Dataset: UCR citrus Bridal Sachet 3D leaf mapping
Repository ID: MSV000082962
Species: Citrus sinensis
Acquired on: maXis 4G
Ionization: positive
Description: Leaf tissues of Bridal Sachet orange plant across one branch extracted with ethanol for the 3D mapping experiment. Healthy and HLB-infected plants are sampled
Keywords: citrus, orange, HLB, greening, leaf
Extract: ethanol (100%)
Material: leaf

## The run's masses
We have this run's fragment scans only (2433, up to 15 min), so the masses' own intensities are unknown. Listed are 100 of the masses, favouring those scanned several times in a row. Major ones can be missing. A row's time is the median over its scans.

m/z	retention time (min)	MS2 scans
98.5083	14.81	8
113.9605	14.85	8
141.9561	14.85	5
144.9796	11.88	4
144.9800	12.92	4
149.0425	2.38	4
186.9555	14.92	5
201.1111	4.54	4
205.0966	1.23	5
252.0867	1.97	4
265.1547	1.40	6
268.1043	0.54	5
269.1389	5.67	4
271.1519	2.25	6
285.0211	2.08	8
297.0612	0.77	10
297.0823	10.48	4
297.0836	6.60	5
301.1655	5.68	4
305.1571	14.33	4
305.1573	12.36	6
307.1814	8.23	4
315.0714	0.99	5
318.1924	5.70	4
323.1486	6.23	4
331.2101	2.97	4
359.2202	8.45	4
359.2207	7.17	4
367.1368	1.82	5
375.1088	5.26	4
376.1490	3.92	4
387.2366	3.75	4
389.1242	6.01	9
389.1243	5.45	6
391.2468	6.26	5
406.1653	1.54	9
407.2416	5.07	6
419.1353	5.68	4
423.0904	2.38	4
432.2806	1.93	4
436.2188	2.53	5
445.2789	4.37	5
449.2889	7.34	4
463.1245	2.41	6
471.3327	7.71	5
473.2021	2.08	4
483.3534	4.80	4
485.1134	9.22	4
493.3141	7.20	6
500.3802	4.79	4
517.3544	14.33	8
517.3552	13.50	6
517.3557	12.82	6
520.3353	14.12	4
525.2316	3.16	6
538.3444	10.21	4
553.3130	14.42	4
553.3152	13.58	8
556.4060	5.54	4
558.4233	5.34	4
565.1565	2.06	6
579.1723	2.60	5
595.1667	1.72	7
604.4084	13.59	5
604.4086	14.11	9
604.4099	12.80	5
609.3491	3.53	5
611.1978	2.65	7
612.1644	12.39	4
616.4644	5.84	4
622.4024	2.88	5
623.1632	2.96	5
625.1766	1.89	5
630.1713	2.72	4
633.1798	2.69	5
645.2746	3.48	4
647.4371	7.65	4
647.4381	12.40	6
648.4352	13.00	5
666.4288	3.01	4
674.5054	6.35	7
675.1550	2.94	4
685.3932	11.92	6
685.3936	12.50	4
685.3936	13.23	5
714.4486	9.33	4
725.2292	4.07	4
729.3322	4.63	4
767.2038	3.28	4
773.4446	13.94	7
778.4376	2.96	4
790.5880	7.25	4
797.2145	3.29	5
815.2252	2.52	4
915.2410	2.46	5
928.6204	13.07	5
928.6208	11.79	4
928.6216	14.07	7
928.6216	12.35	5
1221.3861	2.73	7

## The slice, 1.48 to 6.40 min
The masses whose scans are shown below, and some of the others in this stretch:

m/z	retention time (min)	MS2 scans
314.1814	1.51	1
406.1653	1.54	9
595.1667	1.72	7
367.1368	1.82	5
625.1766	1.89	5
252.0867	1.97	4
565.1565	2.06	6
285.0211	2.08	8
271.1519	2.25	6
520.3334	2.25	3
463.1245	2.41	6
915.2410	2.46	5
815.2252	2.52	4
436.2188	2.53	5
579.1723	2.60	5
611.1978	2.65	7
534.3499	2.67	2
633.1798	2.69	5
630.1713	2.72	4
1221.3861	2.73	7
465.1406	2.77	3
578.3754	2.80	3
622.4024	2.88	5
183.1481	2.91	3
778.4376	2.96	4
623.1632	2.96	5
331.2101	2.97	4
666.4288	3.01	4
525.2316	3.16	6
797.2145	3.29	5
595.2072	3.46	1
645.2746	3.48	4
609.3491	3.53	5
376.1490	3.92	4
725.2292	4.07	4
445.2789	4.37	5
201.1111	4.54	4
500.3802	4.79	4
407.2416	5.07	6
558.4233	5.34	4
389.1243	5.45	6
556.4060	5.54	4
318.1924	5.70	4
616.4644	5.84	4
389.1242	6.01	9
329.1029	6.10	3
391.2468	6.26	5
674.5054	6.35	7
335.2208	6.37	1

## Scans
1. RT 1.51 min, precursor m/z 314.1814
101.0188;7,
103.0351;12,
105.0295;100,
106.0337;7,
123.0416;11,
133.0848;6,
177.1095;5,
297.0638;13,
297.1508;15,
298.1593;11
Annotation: Best ion formula, uncertain: C12H28NO8+. This spectrum alone may not be enough to confirm it. Some main peaks are unassigned, so the spectrum may be mixed.

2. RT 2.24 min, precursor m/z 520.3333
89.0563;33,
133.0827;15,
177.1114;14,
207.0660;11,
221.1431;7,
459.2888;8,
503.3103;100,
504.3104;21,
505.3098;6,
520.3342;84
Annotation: Best ion formula, uncertain: C22H50NO12+. This scan alone may not settle the call.

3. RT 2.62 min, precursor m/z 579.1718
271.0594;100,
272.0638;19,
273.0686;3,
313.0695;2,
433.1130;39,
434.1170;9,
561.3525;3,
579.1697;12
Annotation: [M+H]+ of C27H30O14; a weak lead is Isorhoifolin, CC1OC(OCC2OC(Oc3cc(O)c4c(=O)cc(-c5ccc(O)cc5)oc4c3)C(O)C(O)C2O)C(O)C(O)C1O or something close to it.
Annotated peaks: m/z 271.0594 C15H11O5+; m/z 433.1130 C21H21O10+; m/z 579.1697 C27H31O14+ precursor

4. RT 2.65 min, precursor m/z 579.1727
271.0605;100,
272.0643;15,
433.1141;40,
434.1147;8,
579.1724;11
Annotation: [M+H]+ of C27H30O14; a weak lead is Isorhoifolin, CC1OC(OCC2OC(Oc3cc(O)c4c(=O)cc(-c5ccc(O)cc5)oc4c3)C(O)C(O)C2O)C(O)C(O)C1O or something close to it.
Annotated peaks: m/z 271.0605 C15H11O5+; m/z 433.1141 C21H21O10+; m/z 579.1724 C27H31O14+ precursor

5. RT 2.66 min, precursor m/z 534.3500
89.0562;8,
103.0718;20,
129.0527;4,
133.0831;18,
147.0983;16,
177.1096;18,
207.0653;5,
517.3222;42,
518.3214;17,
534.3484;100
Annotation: Best ion formula, uncertain: C23H52NO12+. This scan alone may not settle the call.

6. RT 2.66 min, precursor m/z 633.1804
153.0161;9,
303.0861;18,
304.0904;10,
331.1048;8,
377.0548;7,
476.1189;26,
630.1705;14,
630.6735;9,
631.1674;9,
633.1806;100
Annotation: Likely COc1cc(C2CC(=O)c3c(O)cc(OC4OC(CO)C(O)C(O)C4OC4OC(C)C(O)C(O)C4O)cc3O2)ccc1O or a close isomer (C28H34O15, [M+Na]+).
Annotated peaks: m/z 303.0861 C16H15O6+; m/z 633.1806 C28H34NaO15+ precursor

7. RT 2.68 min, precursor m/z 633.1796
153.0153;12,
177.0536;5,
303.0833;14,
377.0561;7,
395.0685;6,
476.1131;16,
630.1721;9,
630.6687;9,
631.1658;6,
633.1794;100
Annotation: Likely COc1cc(C2CC(=O)c3c(O)cc(OC4OC(CO)C(O)C(O)C4OC4OC(C)C(O)C(O)C4O)cc3O2)ccc1O or a close isomer (C28H34O15, [M+Na]+).
Annotated peaks: m/z 153.0153 C5H6NaO4+; m/z 177.0536 C10H9O3+; m/z 395.0685 C19H16NaO8+; m/z 633.1794 C28H34NaO15+ precursor

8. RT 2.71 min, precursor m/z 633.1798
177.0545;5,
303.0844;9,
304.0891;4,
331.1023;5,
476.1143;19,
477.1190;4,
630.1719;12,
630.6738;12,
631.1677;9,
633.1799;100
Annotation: Likely formula C28H34O15 ([M+Na]+, ion C28H34NaO15+).
Annotated peaks: m/z 177.0545 C10H9O3+; m/z 331.1023 C14H19O9+; m/z 633.1799 C28H34NaO15+ precursor
Candidates for C28H34O15 [M+Na]+, with the chance of each: Clematin, COc1cc(C2CC(=O)c3c(O)cc(OC4OC(COC5OC(C)C(O)C(O)C5O)C(O)C(O)C4O)cc3O2)ccc1O: 0.07; Hesperidin, COc1ccc(C2CC(=O)c3c(O)cc(OC4OC(COC5OC(C)C(O)C(O)C5O)C(O)C(O)C4O)cc3O2)cc1O: 0.06; Neohesperidin, COc1ccc(C2CC(=O)c3c(O)cc(OC4OC(CO)C(O)C(O)C4OC4OC(C)C(O)C(O)C4O)cc3O2)cc1O: 0.03; not listed: 0.84

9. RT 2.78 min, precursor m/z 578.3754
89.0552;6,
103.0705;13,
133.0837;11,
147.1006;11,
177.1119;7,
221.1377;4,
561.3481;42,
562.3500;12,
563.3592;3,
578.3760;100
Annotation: [M+NH4]+ of C25H52O13; best candidate, uncertain: COCCOCCOCCOCCOCCOCCOCCOCCOCCOCCOCCOCCO. Class: Organooxygen compounds.
Annotated peaks: m/z 147.1006 C7H15O3+; m/z 177.1119 C8H17O4+; m/z 221.1377 C10H21O5+; m/z 561.3481 C25H53O13+; m/z 578.3760 C25H56NO13+ precursor
Candidates for C25H52O13 [M+NH4]+, with the chance of each: COCCOCCOCCOCCOCCOCCOCCOCCOCCOCCOCCOCCO: 0.50; not listed: 0.50

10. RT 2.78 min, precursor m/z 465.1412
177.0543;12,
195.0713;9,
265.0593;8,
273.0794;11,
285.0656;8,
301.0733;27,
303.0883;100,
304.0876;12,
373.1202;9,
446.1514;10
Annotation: Best ion formula, uncertain: C22H25O11+.

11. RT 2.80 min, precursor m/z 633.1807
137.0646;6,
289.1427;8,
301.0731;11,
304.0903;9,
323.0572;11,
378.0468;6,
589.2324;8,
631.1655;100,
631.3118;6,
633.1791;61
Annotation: Best ion formula, uncertain: C28H34NaO15+. This scan alone may not settle the call.

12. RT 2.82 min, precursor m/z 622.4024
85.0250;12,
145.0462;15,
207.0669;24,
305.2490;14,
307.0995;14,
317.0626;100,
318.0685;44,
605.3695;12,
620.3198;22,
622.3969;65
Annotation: Best ion formula, uncertain: C27H60NO14+. This scan alone may not settle the call.

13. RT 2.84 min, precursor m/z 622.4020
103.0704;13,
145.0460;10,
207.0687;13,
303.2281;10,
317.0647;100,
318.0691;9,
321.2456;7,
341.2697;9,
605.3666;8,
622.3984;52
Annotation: Best ion formula, uncertain: C27H60NO14+. This scan alone may not settle the call.

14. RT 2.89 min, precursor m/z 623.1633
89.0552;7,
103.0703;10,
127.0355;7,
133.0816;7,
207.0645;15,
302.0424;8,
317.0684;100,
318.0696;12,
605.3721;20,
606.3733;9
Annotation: [M+H]+ of C28H30O16; a weak lead is COc1cc(-c2oc3cc(O)cc(O)c3c(=O)c2OC2OC(COC(=O)CC(C)(O)CC(=O)O)C(O)C(O)C2O)ccc1O or something close to it. This scan alone may not settle the call.
Annotated peaks: m/z 207.0645 C11H11O4+; m/z 317.0684 C9H17O12+

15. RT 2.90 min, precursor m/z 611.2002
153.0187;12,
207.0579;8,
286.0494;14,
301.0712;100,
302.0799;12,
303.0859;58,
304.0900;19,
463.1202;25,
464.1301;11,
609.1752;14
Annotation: This mass peaks at the same time as that of scan 6, and together they fit one molecule, C28H34O15, as [M+Na]+ there and [M+H]+ here. Going by this scan only: Likely Hesperidin, COc1ccc(C2CC(=O)c3c(O)cc(OC4OC(COC5OC(C)C(O)C(O)C5O)C(O)C(O)C4O)cc3O2)cc1O or a close isomer (C28H34O15, [M+H]+). Class: Flavonoids.
Annotated peaks: m/z 153.0187 C7H5O4+; m/z 301.0712 C16H13O6+; m/z 303.0859 C16H15O6+; m/z 463.1202 C22H23O11+
Candidates for C28H34O15 [M+H]+, with the chance of each: Hesperidin, COc1ccc(C2CC(=O)c3c(O)cc(OC4OC(COC5OC(C)C(O)C(O)C5O)C(O)C(O)C4O)cc3O2)cc1O: 0.33; Neohesperidin, COc1ccc(C2CC(=O)c3c(O)cc(OC4OC(CO)C(O)C(O)C4OC4OC(C)C(O)C(O)C4O)cc3O2)cc1O: 0.04; Clematin, COc1cc(C2CC(=O)c3c(O)cc(OC4OC(COC5OC(C)C(O)C(O)C5O)C(O)C(O)C4O)cc3O2)ccc1O: 0.04; COc1ccc(C=CC(=O)c2c(O)cc(OC3OC(CO)C(O)C(O)C3OC3OC(C)C(O)C(O)C3O)cc2O)cc1O: 0.04; not listed: 0.55

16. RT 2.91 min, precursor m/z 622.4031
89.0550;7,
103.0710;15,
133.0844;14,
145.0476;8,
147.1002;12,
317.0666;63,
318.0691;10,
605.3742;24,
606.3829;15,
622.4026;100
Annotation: Best ion formula, uncertain: C27H60NO14+.

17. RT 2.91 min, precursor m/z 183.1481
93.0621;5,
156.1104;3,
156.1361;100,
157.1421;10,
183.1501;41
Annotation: Ion formula C10H19N2O+; adduct and structure open. This scan alone may not settle the call. Some main peaks are unassigned, so the spectrum may be mixed.

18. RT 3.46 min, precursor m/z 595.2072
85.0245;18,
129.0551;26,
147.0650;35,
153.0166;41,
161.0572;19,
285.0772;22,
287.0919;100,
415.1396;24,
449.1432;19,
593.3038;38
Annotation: Best ion formula, uncertain: C28H35O14+. Class: Flavonoids.
Annotated peaks: m/z 129.0551 C6H9O3+; m/z 147.0650 C6H11O4+; m/z 153.0166 C7H5O4+; m/z 285.0772 C16H13O5+; m/z 287.0919 C16H15O5+; m/z 415.1396 C22H23O8+; m/z 449.1432 C22H25O10+

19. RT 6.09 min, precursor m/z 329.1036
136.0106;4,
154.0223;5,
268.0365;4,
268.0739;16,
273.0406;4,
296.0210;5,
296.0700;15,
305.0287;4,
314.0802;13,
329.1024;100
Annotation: Likely formula C18H16O6 ([M+H]+, ion C18H17O6+).

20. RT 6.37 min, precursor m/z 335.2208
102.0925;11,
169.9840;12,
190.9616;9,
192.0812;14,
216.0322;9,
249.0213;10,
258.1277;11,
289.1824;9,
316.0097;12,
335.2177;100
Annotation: Best ion formula, uncertain: C18H32NaO4+. This scan alone may not settle the call.

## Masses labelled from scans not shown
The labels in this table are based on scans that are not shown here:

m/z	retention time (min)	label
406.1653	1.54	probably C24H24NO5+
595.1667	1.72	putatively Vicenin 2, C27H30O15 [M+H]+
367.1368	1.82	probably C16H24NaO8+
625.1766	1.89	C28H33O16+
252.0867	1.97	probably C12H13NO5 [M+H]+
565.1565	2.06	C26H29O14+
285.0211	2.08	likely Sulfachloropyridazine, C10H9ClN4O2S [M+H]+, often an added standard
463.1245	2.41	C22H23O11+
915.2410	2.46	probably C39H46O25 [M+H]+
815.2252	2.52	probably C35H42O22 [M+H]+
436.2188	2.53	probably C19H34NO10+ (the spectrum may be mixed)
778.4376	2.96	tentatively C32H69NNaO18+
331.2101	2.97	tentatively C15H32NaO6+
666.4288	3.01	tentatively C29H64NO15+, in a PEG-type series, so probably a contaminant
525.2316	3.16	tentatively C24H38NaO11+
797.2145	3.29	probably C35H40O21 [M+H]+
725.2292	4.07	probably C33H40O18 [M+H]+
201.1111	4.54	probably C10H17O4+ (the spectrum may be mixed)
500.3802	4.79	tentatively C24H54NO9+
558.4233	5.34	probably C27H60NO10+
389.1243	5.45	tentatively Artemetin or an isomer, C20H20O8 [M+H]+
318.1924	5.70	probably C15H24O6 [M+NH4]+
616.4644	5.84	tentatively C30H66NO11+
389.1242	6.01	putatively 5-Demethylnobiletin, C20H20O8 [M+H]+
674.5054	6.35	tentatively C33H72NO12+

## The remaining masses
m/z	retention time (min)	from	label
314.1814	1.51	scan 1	tentatively C12H28NO8+ (the spectrum may be mixed)
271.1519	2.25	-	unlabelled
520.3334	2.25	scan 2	tentatively C22H50NO12+, in a PEG-type series, so probably a contaminant
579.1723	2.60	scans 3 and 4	tentatively Isorhoifolin or an isomer, C27H30O14 [M+H]+
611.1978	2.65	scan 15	likely Hesperidin or an isomer, C28H34O15 [M+H]+
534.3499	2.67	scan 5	tentatively C23H52NO12+, in a PEG-type series, so probably a contaminant
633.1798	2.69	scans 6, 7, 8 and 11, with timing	likely COc1cc(C2CC(=O)c3c(O)cc(OC4OC(CO)C(O)C(O)C4OC4OC(C)C(O)C(O)C4O)cc3O2)ccc1O or an isomer, C28H34O15 [M+Na]+, though it may just be [M+Na]+ of the molecule that gives 611.1978 (likely Hesperidin or an isomer)
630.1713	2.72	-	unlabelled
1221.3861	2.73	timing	probably [2M+H]+ of the molecule that gives 611.1978 (likely Hesperidin or an isomer)
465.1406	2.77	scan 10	tentatively C22H25O11+
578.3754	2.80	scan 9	tentatively COCCOCCOCCOCCOCCOCCOCCOCCOCCOCCOCCOCCO, C25H52O13 [M+NH4]+, usually a lab contaminant
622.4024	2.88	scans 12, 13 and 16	tentatively C27H60NO14+, in a PEG-type series, so probably a contaminant
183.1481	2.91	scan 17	probably C10H19N2O+ (the spectrum may be mixed)
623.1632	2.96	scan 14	tentatively COc1cc(-c2oc3cc(O)cc(O)c3c(=O)c2OC2OC(COC(=O)CC(C)(O)CC(=O)O)C(O)C(O)C2O)ccc1O or an isomer, C28H30O16 [M+H]+
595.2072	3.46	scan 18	tentatively C28H35O14+
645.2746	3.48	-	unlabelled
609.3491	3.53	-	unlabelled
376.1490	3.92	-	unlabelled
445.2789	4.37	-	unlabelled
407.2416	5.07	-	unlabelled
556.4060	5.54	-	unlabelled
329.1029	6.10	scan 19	probably C18H16O6 [M+H]+
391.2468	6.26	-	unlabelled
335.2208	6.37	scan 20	tentatively C18H32NaO4+

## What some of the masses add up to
- At 2.65 min, 2 masses probably come from one molecule, likely Hesperidin or an isomer (C28H34O15): 611.1978 [M+H]+ and 1221.3861 [2M+H]+.